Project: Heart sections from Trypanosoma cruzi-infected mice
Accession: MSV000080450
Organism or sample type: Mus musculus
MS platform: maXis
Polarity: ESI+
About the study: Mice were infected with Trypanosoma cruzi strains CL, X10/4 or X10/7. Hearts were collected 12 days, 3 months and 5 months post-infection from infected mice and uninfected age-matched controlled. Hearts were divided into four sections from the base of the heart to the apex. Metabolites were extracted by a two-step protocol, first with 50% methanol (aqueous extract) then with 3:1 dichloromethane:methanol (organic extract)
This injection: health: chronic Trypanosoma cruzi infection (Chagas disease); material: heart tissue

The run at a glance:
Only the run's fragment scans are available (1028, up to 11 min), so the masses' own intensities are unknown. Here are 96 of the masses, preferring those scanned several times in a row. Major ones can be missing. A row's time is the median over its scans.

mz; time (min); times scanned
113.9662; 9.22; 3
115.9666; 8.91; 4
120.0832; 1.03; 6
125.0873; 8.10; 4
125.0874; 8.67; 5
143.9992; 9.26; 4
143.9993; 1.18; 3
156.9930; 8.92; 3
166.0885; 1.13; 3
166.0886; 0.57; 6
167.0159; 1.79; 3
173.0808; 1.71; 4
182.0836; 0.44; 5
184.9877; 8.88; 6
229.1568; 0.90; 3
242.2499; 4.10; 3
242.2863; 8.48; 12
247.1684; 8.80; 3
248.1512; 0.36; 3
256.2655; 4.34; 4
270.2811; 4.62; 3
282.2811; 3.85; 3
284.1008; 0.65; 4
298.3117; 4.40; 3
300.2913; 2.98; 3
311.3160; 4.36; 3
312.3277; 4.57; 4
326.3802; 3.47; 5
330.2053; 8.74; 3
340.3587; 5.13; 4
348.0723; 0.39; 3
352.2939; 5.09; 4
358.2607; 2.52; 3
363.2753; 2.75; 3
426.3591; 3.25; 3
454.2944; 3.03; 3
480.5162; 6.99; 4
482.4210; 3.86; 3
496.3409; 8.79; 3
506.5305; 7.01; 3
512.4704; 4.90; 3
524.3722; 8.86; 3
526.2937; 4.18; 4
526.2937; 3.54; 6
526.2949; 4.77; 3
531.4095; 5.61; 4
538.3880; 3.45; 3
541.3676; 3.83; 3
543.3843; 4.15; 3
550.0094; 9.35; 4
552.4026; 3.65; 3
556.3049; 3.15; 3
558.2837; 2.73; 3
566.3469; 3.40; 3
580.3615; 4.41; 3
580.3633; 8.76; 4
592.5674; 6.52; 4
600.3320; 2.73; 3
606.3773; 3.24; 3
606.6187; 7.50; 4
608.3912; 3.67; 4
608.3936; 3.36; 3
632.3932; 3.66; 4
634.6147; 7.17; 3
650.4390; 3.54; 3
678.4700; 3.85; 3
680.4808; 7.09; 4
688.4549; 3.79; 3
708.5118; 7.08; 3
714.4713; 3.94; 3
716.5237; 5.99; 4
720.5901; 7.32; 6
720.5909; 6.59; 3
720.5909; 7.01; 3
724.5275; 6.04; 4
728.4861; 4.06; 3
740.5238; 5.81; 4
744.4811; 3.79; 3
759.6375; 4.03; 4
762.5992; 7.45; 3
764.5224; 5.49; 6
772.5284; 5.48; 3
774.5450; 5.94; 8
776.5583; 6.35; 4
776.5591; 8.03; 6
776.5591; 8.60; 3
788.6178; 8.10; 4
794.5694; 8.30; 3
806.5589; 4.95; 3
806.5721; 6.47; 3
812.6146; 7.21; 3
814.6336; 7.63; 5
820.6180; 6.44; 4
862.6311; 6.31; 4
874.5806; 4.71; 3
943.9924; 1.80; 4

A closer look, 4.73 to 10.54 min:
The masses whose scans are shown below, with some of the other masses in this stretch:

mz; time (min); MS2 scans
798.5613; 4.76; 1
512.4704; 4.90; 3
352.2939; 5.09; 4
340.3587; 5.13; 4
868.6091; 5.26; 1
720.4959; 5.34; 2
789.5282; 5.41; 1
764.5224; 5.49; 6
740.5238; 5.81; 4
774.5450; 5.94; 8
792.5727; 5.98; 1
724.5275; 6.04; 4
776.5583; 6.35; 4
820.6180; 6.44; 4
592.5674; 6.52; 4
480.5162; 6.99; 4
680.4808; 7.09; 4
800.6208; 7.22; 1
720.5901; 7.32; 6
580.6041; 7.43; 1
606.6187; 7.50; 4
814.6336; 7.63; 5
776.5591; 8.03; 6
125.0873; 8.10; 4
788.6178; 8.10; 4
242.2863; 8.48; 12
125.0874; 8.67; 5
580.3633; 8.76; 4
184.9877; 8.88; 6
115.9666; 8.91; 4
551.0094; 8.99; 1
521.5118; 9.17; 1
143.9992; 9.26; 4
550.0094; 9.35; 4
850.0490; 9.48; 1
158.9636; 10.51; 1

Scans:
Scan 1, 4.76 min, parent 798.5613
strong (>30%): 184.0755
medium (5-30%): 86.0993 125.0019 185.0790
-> Tentative composition C42H82NNaO9P+. Another ion of the same compound would help confirm this.

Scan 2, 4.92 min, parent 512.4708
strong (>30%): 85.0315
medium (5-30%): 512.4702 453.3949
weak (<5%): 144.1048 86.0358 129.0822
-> Tentative composition C31H62NO4+. This scan alone may not settle the call. Much of the strong signal is not assigned to this ion.

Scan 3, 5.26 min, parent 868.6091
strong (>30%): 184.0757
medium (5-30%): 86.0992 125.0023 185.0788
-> Tentative composition C48H87NO10P+. Another ion of the same compound would help confirm this.

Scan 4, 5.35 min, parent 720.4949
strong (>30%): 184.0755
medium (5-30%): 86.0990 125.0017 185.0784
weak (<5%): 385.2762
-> Ion C41H71NO7P+, likely [M+H]+ of C41H70NO7P; structure open. Class: Glycerophospholipids.

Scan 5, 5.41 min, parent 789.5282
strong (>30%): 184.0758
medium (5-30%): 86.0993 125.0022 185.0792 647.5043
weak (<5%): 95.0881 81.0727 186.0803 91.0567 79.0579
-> Tentative composition C45H75NO8P+. The selected precursor is its M+1 isotope peak.

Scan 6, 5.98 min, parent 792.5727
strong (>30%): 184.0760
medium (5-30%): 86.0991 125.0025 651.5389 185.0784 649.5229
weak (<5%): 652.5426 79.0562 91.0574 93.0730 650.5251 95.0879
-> Probably PC 34:1;O2, C42H82NO10P, as [M+H]+. This scan alone may not settle the call.
Annotated peaks: 652.5426 C39H75NO4P+ (C3H8O6 lost)

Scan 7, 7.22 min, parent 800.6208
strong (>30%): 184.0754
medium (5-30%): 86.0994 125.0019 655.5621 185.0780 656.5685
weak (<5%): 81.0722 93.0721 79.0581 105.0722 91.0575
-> Tentative composition C45H87NO8P+. This scan alone may not settle the call.

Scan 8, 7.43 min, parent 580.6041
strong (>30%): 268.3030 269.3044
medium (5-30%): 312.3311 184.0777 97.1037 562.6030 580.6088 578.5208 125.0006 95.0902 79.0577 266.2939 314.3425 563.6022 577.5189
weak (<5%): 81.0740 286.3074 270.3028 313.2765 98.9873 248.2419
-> Composition C38H78NO2+; not identified further. This scan alone may not settle the call. Much of the strong signal is not assigned to this ion.

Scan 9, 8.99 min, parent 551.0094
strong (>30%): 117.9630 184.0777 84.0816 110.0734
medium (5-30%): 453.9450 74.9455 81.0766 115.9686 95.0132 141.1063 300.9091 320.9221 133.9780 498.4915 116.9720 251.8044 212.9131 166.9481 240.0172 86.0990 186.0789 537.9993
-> Fragments with one fitting formula: 95.0132 C5H3O2+, 84.0816 C5H10N+. Possible markers: 84.0816 (lysine or pipecolate immonium).

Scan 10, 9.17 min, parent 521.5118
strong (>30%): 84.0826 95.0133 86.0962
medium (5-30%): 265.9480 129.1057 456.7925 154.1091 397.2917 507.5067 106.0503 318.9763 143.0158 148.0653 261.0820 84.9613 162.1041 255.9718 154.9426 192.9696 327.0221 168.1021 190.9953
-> Fragments with one fitting formula: 106.0503 C3H8NO3+, 95.0133 C5H3O2+, 86.0962 C5H12N+. Possible markers: 86.0962 (leucine or isoleucine immonium).

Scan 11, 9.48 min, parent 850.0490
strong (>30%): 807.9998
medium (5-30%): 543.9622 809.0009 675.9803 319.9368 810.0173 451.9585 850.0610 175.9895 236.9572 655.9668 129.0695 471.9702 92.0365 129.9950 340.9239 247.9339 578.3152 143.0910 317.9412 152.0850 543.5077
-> Precursor loses C3H6 to 807.9998. Fragments with one fitting formula: 129.0695 C10H9+.

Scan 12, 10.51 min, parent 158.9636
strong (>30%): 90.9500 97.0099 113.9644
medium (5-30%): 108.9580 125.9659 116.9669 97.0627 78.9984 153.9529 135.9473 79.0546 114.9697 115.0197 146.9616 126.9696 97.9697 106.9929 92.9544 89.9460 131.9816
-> Reads as salt cluster ion.

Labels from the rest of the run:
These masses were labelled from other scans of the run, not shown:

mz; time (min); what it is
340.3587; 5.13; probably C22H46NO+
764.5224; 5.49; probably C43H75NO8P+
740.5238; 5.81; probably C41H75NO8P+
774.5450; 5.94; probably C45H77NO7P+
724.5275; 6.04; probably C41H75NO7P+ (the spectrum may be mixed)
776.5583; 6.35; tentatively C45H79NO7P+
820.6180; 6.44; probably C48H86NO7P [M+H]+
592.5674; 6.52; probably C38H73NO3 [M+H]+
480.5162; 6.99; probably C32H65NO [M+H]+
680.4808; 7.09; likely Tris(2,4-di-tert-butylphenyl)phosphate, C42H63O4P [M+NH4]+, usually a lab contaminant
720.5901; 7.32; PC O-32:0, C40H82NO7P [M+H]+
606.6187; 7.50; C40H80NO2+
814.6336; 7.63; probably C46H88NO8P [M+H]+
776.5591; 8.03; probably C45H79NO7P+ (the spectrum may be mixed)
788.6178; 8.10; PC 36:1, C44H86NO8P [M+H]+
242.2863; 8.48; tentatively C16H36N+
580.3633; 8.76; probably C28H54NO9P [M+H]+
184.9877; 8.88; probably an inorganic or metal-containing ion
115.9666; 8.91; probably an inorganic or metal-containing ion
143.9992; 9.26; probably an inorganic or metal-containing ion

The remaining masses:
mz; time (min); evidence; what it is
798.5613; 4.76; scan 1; tentatively C42H82NNaO9P+
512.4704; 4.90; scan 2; tentatively C31H62NO4+ (the spectrum may be mixed)
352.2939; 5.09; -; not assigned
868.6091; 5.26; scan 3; tentatively C48H87NO10P+
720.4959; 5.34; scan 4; probably C41H70NO7P [M+H]+
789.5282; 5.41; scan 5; perhaps an isotope peak of C45H75NO8P+
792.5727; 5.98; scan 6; likely PC 34:1;O2, C42H82NO10P [M+H]+
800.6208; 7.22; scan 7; tentatively C45H87NO8P+
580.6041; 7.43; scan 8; probably C38H78NO2+ (the spectrum may be mixed)
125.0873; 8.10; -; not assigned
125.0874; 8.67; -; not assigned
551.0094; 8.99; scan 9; not assigned
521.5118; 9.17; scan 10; not assigned
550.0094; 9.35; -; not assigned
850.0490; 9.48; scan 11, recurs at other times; not assigned (perhaps background, or a peak's tail)
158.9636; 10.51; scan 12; probably a salt cluster ion